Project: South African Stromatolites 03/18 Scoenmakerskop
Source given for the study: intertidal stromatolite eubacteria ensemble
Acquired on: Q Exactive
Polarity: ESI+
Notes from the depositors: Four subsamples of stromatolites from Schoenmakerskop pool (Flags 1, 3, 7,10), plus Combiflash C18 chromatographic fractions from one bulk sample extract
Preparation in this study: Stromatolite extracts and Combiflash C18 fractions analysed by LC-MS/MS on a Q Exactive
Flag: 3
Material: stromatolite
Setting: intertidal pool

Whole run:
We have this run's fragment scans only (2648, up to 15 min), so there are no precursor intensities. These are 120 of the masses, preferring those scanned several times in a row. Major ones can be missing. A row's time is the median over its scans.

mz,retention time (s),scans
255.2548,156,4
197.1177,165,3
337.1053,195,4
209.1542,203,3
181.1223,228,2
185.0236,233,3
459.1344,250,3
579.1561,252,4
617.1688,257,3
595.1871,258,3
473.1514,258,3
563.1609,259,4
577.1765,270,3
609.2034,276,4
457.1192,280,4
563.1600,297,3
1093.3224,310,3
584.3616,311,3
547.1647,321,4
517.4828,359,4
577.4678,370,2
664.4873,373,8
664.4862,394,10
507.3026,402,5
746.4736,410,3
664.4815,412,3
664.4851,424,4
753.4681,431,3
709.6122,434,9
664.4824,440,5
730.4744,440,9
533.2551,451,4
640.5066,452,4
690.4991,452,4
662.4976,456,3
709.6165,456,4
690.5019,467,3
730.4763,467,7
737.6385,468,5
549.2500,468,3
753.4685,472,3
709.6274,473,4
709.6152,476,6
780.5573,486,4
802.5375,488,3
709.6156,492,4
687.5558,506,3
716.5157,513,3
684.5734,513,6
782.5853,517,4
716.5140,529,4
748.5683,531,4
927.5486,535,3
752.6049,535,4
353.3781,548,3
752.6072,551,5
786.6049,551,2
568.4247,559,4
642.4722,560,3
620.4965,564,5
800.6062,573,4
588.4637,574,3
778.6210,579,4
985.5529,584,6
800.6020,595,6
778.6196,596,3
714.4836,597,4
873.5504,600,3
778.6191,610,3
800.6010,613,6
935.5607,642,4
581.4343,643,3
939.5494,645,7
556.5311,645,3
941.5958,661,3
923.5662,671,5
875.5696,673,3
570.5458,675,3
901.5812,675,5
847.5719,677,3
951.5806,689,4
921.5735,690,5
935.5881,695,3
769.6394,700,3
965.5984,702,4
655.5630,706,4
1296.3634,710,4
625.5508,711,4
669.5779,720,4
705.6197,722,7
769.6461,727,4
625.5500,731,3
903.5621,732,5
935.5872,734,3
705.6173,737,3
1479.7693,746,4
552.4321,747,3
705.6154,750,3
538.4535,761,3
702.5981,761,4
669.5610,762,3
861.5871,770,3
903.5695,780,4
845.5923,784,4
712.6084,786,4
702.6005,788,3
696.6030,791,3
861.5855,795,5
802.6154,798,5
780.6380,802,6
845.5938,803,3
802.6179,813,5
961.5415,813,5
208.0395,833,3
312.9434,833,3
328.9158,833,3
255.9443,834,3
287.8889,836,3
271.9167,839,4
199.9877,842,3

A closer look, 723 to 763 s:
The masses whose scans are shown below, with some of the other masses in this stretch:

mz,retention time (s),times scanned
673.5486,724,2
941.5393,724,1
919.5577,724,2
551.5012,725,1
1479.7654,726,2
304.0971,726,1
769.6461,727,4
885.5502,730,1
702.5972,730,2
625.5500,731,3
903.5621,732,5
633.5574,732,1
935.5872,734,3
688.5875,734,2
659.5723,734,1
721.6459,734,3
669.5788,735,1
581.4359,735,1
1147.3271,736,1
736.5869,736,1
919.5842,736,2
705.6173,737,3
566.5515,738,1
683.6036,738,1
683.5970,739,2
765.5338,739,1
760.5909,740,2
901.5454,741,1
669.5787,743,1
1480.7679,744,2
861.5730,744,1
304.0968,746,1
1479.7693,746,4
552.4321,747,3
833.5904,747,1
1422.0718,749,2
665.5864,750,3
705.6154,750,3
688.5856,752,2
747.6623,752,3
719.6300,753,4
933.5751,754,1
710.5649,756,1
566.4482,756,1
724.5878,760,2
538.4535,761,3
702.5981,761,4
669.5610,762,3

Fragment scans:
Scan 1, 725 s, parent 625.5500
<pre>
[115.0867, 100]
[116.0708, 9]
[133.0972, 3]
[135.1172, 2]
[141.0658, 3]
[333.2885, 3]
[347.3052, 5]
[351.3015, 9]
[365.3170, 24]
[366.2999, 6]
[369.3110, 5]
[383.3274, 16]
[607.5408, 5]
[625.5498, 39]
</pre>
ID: Likely formula C37H72N2O5 ([M+H]+, ion C37H73N2O5+). Class: Carboxylic acids and derivatives.
Possible structures for C37H72N2O5 [M+H]+ (probability): Ornithine-containing lipid, CC(C)CCCCCCCCCCCC(=O)OC(CCCCCCCCCCCC(C)C)CC(=O)NC(CCCN)C(=O)O: 14%; CCCCCCCCCCCCCCCC(=O)OC(CCCCCCCC)CCCCCCC(=O)NC(CCCN)C(=O)O: 4%; none of these: 82%
Peak assignments: 115.0867: C5H11N2O+; 116.0708: C5H10NO2+; 351.3015: C21H39N2O2+; 365.3170: C22H41N2O2+; 366.2999: C22H40NO3+; 369.3110: C21H41N2O3+; 383.3274: C22H43N2O3+; 607.5408: C37H71N2O4+ (H2O lost); 625.5498: C37H73N2O5+ (precursor)

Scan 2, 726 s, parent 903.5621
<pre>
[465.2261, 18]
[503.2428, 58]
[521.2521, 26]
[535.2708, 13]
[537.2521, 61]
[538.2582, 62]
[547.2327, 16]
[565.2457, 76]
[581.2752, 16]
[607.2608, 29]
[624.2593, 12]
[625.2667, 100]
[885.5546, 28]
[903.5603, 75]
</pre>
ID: Likely formula C55H74N4O7 ([M+H]+, ion C55H75N4O7+). Class: Tetrapyrroles and derivatives.
Possible structures for C55H74N4O7 [M+H]+ (probability): C=Cc1c(C)c2cc3nc(c4c5nc(cc6[nH]c(cc1[nH]2)c(C)c6CC)C(C)=C5C(=O)OC4(O)C(=O)OC)C(CCC(=O)OCC=C(C)CCCC(C)CCCC(C)CCCC(C)C)C3C: 42%; none of these: 58%
Peak assignments: 537.2521: C32H33N4O4+; 547.2327: C33H31N4O4+; 565.2457: C33H33N4O5+; 581.2752: C34H37N4O5+; 607.2608: C37H37NO7+•; 624.2593: C35H36N4O7+•; 625.2667: C35H37N4O7+; 885.5546: C55H73N4O6+ (H2O lost); 903.5603: C55H75N4O7+ (precursor)

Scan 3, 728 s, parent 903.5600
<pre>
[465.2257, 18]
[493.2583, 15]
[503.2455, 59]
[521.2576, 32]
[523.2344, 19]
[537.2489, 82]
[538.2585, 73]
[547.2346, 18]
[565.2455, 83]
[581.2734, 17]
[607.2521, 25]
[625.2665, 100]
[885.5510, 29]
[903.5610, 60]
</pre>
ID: Likely formula C55H74N4O7 ([M+H]+, ion C55H75N4O7+). Class: Tetrapyrroles and derivatives.
Possible structures for C55H74N4O7 [M+H]+ (probability): C=Cc1c(C)c2cc3nc(c4c5nc(cc6[nH]c(cc1[nH]2)c(C)c6CC)C(C)=C5C(=O)OC4(O)C(=O)OC)C(CCC(=O)OCC=C(C)CCCC(C)CCCC(C)CCCC(C)C)C3C: 42%; none of these: 58%
Peak assignments: 465.2257: C28H33O6+; 523.2344: C31H31N4O4+; 537.2489: C32H33N4O4+; 547.2346: C33H31N4O4+; 565.2455: C33H33N4O5+; 581.2734: C34H37N4O5+; 607.2521: C35H35N4O6+; 625.2665: C35H37N4O7+; 885.5510: C55H73N4O6+ (H2O lost); 903.5610: C55H75N4O7+ (precursor)

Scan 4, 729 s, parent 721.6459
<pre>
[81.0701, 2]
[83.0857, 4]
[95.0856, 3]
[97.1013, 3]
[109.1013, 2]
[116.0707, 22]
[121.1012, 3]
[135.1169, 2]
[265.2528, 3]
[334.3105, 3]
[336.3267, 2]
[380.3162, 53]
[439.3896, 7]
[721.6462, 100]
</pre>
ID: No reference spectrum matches. Tentative formulas, best first: C44H85N2O5+, score 0.15. Fragments with one fitting formula: 116.0707 C5H10NO2+, 97.1013 C7H13+, 95.0856 C7H11+, 83.0857 C6H11+.

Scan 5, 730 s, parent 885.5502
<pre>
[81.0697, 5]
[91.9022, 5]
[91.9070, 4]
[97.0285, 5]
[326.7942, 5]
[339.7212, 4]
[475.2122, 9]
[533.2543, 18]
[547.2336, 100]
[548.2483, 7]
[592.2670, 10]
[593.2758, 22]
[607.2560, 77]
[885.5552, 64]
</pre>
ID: Elutes with scan 2, and together they fit one molecule, C55H74N4O7, as [M+H]+ there and [M+H-H2O]+ here. Without that clue: [M+H]+ of C55H72N4O6; a weak lead is Pheophytin-b, C=Cc1c(C)c2cc3nc(c4c5[nH]c(cc6nc(cc1[nH]2)C(C=O)=C6CC)c(C)c5C(=O)C4C(=O)OC)C(CCC(=O)OCC=C(C)CCCC(C)CCCC(C)CCCC(C)C)C3C or something close to it. Class: Tetrapyrroles and derivatives. This scan alone may not settle the call.
Peak assignments: 81.0697: C6H9+; 97.0285: C5H5O2+; 533.2543: C33H33N4O3+; 547.2336: C33H31N4O4+; 592.2670: C37H38NO6+; 593.2758: C35H37N4O5+; 607.2560: C35H35N4O6+; 885.5552: C55H73N4O6+ (precursor)

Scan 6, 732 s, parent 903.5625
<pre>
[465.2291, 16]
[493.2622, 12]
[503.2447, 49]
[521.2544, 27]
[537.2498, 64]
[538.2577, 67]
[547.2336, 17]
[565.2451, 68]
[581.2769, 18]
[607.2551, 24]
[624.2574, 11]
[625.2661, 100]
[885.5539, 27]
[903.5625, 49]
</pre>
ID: Likely formula C55H74N4O7 ([M+H]+, ion C55H75N4O7+). Class: Tetrapyrroles and derivatives.
Possible structures for C55H74N4O7 [M+H]+ (probability): C=Cc1c(C)c2cc3nc(c4c5nc(cc6[nH]c(cc1[nH]2)c(C)c6CC)C(C)=C5C(=O)OC4(O)C(=O)OC)C(CCC(=O)OCC=C(C)CCCC(C)CCCC(C)CCCC(C)C)C3C: 42%; none of these: 58%
Peak assignments: 537.2498: C32H33N4O4+; 547.2336: C33H31N4O4+; 565.2451: C33H33N4O5+; 581.2769: C34H37N4O5+; 607.2551: C35H35N4O6+; 624.2574: C35H36N4O7+•; 625.2661: C35H37N4O7+; 885.5539: C55H73N4O6+ (H2O lost); 903.5625: C55H75N4O7+ (precursor)

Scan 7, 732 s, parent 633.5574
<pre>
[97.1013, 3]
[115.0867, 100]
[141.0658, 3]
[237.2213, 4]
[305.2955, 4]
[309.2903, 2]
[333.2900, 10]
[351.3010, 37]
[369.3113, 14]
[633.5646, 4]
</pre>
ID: Likely formula C39H72N2O4 ([M+H]+, ion C39H73N2O4+). Class: Carboxylic acids and derivatives.
Possible structures for C39H72N2O4 [M+H]+ (probability): CCCCCCCCC=CCCCCCCCC(=O)OC(CCCCCCCCCCCCC)CC(=O)NC1CCCNC1=O (in silico): 21%; none of these: 79%
Peak assignments: 115.0867: C5H11N2O+; 237.2213: C16H29O+; 333.2900: C21H37N2O+; 351.3010: C21H39N2O2+; 369.3113: C21H41N2O3+; 633.5646: C39H73N2O4+ (precursor)

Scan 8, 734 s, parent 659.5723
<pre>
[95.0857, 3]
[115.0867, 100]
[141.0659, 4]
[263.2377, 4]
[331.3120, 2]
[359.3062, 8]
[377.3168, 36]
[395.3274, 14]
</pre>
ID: Ion formula C41H75N2O4+; adduct and structure open. This ion alone may not settle the call.
Peak assignments: 115.0867: C5H11N2O+; 141.0659: C6H9N2O2+; 359.3062: C23H39N2O+; 377.3168: C23H41N2O2+; 395.3274: C23H43N2O3+

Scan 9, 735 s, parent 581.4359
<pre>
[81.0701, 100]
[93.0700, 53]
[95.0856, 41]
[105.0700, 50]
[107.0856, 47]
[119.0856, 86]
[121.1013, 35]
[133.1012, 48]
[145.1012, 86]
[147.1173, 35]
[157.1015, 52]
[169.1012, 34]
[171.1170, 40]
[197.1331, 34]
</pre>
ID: Best ion formula, uncertain: C41H57O2+.
Peak assignments: 81.0701: C6H9+; 93.0700: C7H9+; 95.0856: C7H11+; 105.0700: C8H9+; 107.0856: C8H11+; 119.0856: C9H11+; 121.1013: C9H13+; 133.1012: C10H13+; 145.1012: C11H13+; 147.1173: C11H15+; 157.1015: C12H13+; 169.1012: C13H13+; 171.1170: C13H15+; 197.1331: C15H17+

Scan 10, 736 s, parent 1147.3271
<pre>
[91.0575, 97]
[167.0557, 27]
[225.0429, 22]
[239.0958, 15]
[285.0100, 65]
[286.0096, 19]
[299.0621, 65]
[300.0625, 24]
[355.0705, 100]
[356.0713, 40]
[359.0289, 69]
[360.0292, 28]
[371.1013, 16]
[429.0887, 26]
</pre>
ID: Likely siloxane background ion.

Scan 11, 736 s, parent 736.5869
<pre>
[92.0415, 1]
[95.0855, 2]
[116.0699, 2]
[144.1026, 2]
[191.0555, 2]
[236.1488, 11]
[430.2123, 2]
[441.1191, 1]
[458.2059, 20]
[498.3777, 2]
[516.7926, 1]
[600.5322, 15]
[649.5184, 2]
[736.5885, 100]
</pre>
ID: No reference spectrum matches. No formula scored well. Fragments with one fitting formula: 144.1026 C7H14NO2+, 116.0699 C5H10NO2+, 95.0855 C7H11+.

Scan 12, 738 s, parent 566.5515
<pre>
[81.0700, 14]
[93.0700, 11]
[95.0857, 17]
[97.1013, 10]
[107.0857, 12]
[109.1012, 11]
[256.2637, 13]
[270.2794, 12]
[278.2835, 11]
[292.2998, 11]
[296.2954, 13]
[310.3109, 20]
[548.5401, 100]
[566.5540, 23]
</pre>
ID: Lipid Cer 36:1;O2 (C36H71NO3, [M+H]+); chains and positions are not fixed.
Peak assignments: 81.0700: C6H9+; 93.0700: C7H9+; 95.0857: C7H11+; 97.1013: C7H13+; 107.0857: C8H11+; 109.1012: C8H13+; 256.2637: C16H34NO+; 270.2794: C17H36NO+; 278.2835: C19H36N+; 292.2998: C20H38N+; 296.2954: C19H38NO+; 310.3109: C20H40NO+; 548.5401: C36H70NO2+ (H2O lost); 566.5540: C36H72NO3+ (precursor)

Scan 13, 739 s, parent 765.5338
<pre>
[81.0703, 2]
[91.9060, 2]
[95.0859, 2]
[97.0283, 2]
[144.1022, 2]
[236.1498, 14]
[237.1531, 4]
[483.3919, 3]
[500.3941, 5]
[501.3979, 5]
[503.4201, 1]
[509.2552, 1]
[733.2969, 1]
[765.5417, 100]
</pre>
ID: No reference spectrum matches. No formula scored well. Fragments with one fitting formula: 95.0859 C7H11+, 81.0703 C6H9+.

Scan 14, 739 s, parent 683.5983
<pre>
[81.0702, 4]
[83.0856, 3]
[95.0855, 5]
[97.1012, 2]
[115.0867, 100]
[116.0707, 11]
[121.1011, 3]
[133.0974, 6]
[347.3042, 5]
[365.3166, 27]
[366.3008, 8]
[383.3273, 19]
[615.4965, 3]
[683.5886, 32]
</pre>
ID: Likely formula C40H78N2O6 ([M+H]+, ion C40H79N2O6+). Class: Carboxylic acids and derivatives.
Peak assignments: 81.0702: C6H9+; 95.0855: C7H11+; 115.0867: C5H11N2O+; 116.0707: C5H10NO2+; 133.0974: C5H13N2O2+; 365.3166: C22H41N2O2+; 366.3008: C22H40NO3+; 383.3273: C22H43N2O3+; 683.5886: C40H79N2O6+ (precursor)

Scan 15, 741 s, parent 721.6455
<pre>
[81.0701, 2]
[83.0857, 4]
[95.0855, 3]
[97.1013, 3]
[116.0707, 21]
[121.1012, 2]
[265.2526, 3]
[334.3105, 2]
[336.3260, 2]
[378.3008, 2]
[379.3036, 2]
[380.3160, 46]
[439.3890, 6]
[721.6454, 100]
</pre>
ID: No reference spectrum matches. Tentative formulas, best first: C44H85N2O5+, score 0.19. Fragments with one fitting formula: 116.0707 C5H10NO2+, 97.1013 C7H13+, 95.0855 C7H11+, 83.0857 C6H11+, 81.0701 C6H9+.

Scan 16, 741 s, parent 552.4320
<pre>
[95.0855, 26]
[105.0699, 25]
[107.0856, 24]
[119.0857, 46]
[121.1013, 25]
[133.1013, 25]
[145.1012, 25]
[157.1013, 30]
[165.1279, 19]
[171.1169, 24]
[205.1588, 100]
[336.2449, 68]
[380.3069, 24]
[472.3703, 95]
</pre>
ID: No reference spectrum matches. No formula scored well. Fragments with one fitting formula: 171.1169 C13H15+, 157.1013 C12H13+, 145.1012 C11H13+, 133.1013 C10H13+, 121.1013 C9H13+, 119.0857 C9H11+, 107.0856 C8H11+, 105.0699 C8H9+, 95.0855 C7H11+.

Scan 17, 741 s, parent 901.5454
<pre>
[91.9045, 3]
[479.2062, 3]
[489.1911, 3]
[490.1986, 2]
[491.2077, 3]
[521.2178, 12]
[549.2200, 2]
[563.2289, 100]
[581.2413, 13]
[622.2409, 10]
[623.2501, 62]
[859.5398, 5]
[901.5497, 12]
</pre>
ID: Best ion formula, uncertain: C55H73N4O7+.
Possible structures for C55H72N4O7 [M+H]+ (probability): C=CC1=C(C)C2=NC1=CC1=NC(=C(CC)C1=CO)C=c1[nH]c3c(c1C)C(=O)C(O)(C(=O)OC)C=3C1=NC(=C2)C(C)C1CCC(=O)OCC=C(C)CCCC(C)CCCC(C)CCCC(C)C: 50%; none of these: 50%
Peak assignments: 521.2178: C31H29N4O4+; 563.2289: C33H31N4O5+; 581.2413: C33H33N4O6+; 622.2409: C35H34N4O7+•; 623.2501: C35H35N4O7+; 859.5398: C53H71N4O6+ (C2H2O lost); 901.5497: C55H73N4O7+ (precursor)

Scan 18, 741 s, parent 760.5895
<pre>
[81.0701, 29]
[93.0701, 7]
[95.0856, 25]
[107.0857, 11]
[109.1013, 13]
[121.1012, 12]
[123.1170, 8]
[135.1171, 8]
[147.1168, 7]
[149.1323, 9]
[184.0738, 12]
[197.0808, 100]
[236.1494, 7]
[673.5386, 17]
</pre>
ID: Best ion formula, uncertain: C49H78NO5+. This spectrum alone may not be enough to confirm it.
Peak assignments: 81.0701: C6H9+; 93.0701: C7H9+; 95.0856: C7H11+; 107.0857: C8H11+; 109.1013: C8H13+; 121.1012: C9H13+; 123.1170: C9H15+; 135.1171: C10H15+; 147.1168: C11H15+; 149.1323: C11H17+; 197.0808: C10H13O4+; 236.1494: C10H22NO5+

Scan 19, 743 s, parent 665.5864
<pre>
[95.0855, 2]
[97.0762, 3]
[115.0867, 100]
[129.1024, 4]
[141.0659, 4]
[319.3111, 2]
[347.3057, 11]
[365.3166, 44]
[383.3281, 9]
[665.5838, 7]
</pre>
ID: Likely formula C40H76N2O5 ([M+H]+, ion C40H77N2O5+). Class: Carboxylic acids and derivatives.
Possible structures for C40H76N2O5 [M+H]+ (probability): CCCCCCCCC=CCCCCCCCC(=O)OC(CCCCCCCCCCCCCC)CC(=O)NC(CCCN)C(=O)O (in silico): 18%; CCCCCCCCC=CCCCCCCCC(=O)OC(CCCCCCCC)CCCCCCCC(=O)NC(CCCN)C(=O)O: 9%; none of these: 73%
Peak assignments: 115.0867: C5H11N2O+; 129.1024: C6H13N2O+; 347.3057: C22H39N2O+; 365.3166: C22H41N2O2+; 383.3281: C22H43N2O3+; 665.5838: C40H77N2O5+ (precursor)

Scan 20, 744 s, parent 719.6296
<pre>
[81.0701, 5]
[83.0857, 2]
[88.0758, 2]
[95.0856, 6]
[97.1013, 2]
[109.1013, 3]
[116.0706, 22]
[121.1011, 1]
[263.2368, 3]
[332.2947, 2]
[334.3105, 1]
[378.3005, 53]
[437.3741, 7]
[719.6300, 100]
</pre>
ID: Best ion formula, uncertain: C44H83N2O5+.
Peak assignments: 81.0701: C6H9+; 83.0857: C6H11+; 95.0856: C7H11+; 109.1013: C8H13+; 116.0706: C5H10NO2+; 263.2368: C18H31O+; 332.2947: C22H38NO+; 378.3005: C23H40NO3+; 437.3741: C26H49N2O3+; 719.6300: C44H83N2O5+ (precursor)

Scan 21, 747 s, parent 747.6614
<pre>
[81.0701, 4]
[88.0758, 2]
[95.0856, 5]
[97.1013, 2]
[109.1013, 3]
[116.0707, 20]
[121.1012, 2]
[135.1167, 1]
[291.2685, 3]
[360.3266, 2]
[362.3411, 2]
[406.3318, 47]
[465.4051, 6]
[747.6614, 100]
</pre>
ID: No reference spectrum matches. Tentative formulas, best first: C46H87N2O5+, score 0.12. Fragments with one fitting formula: 116.0707 C5H10NO2+, 109.1013 C8H13+, 95.0856 C7H11+, 81.0701 C6H9+.

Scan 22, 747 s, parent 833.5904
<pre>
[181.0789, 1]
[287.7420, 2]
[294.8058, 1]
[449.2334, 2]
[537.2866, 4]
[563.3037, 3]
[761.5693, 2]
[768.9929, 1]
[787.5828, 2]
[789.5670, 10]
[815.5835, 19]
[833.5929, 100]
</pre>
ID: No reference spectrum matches. No formula scored well. Precursor loses H2O to 815.5835, CH2O2 to 787.5828.

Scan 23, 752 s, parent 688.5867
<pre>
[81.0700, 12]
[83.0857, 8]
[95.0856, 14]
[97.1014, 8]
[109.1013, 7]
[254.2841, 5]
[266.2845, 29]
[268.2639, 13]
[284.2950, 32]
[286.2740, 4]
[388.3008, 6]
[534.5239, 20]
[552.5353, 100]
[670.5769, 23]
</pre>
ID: Ion formula C43H78NO5+; adduct and structure open.
Peak assignments: 81.0700: C6H9+; 83.0857: C6H11+; 95.0856: C7H11+; 97.1014: C7H13+; 109.1013: C8H13+; 254.2841: C17H36N+; 266.2845: C18H36N+; 268.2639: C17H34NO+; 284.2950: C18H38NO+; 286.2740: C17H36NO2+; 534.5239: C35H68NO2+; 552.5353: C35H70NO3+; 670.5769: C43H76NO4+ (H2O lost)

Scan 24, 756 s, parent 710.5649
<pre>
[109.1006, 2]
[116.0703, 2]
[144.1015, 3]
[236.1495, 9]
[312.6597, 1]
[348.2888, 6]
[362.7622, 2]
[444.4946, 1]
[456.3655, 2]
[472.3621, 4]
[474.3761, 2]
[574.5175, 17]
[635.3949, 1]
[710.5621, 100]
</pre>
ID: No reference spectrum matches. No formula scored well. Fragments with one fitting formula: 116.0703 C5H10NO2+.

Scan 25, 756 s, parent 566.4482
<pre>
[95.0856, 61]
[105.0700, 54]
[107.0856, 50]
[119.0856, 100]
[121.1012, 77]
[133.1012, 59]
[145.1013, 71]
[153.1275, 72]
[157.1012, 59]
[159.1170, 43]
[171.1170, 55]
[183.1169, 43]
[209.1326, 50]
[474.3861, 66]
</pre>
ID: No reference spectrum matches. No formula scored well. Fragments with one fitting formula: 171.1170 C13H15+, 159.1170 C12H15+, 157.1012 C12H13+, 145.1013 C11H13+, 133.1012 C10H13+, 121.1012 C9H13+, 119.0856 C9H11+, 107.0856 C8H11+, 105.0700 C8H9+, 95.0856 C7H11+.

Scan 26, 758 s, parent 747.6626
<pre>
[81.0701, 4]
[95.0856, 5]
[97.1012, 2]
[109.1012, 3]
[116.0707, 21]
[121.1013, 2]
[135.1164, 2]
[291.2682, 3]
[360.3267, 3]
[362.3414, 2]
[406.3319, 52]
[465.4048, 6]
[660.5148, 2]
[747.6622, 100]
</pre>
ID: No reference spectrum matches. Tentative formulas, best first: C46H87N2O5+, score 0.13. Fragments with one fitting formula: 116.0707 C5H10NO2+, 109.1012 C8H13+, 95.0856 C7H11+, 81.0701 C6H9+.

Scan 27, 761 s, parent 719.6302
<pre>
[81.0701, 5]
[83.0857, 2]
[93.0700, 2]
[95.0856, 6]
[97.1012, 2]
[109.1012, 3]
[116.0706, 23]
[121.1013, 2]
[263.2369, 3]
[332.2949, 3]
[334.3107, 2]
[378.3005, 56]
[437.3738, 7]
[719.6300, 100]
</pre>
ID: Best ion formula, uncertain: C44H83N2O5+.
Peak assignments: 81.0701: C6H9+; 83.0857: C6H11+; 95.0856: C7H11+; 109.1012: C8H13+; 116.0706: C5H10NO2+; 263.2369: C18H31O+; 332.2949: C22H38NO+; 378.3005: C23H40NO3+; 437.3738: C26H49N2O3+; 719.6300: C44H83N2O5+ (precursor)

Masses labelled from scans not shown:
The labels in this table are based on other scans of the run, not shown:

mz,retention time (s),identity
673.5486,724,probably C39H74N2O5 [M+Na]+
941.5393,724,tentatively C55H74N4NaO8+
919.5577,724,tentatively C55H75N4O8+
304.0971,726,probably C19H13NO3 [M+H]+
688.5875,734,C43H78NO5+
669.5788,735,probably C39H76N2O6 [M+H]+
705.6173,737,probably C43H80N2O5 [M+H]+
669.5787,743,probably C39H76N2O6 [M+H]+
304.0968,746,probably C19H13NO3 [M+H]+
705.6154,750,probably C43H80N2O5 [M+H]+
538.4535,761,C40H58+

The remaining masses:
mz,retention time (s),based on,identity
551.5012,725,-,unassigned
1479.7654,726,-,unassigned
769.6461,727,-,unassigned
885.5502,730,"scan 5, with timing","tentatively Pheophytin-b or an isomer, C55H72N4O6 [M+H]+, though it may just be [M+H-H2O]+ of the molecule that gives 903.5621 (C55H74N4O7)"
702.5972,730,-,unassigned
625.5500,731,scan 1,probably C37H72N2O5 [M+H]+
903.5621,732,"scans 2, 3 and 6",probably C55H74N4O7 [M+H]+
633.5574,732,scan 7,probably C39H72N2O4 [M+H]+
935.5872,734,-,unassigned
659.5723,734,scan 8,probably C41H75N2O4+
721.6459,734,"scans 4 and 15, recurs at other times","unassigned (perhaps background, or a peak's tail)"
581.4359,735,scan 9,tentatively C41H57O2+
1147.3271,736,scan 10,probably a siloxane background ion
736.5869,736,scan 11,unassigned
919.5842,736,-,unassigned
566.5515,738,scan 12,"Cer 36:1;O2, C36H71NO3 [M+H]+"
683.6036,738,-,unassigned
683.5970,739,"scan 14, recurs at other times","probably C40H78N2O6 [M+H]+ (perhaps background, or a peak's tail)"
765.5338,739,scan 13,unassigned
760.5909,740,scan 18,tentatively C49H78NO5+
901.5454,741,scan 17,tentatively C55H73N4O7+
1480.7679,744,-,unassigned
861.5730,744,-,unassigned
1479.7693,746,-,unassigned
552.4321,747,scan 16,unassigned
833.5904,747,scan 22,unassigned
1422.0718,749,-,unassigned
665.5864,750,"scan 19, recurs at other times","probably C40H76N2O5 [M+H]+ (perhaps background, or a peak's tail)"
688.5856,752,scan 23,C43H78NO5+
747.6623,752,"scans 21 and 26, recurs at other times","unassigned (perhaps background, or a peak's tail)"
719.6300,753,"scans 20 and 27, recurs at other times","tentatively C44H83N2O5+ (perhaps background, or a peak's tail)"
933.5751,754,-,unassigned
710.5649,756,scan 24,unassigned
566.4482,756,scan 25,unassigned
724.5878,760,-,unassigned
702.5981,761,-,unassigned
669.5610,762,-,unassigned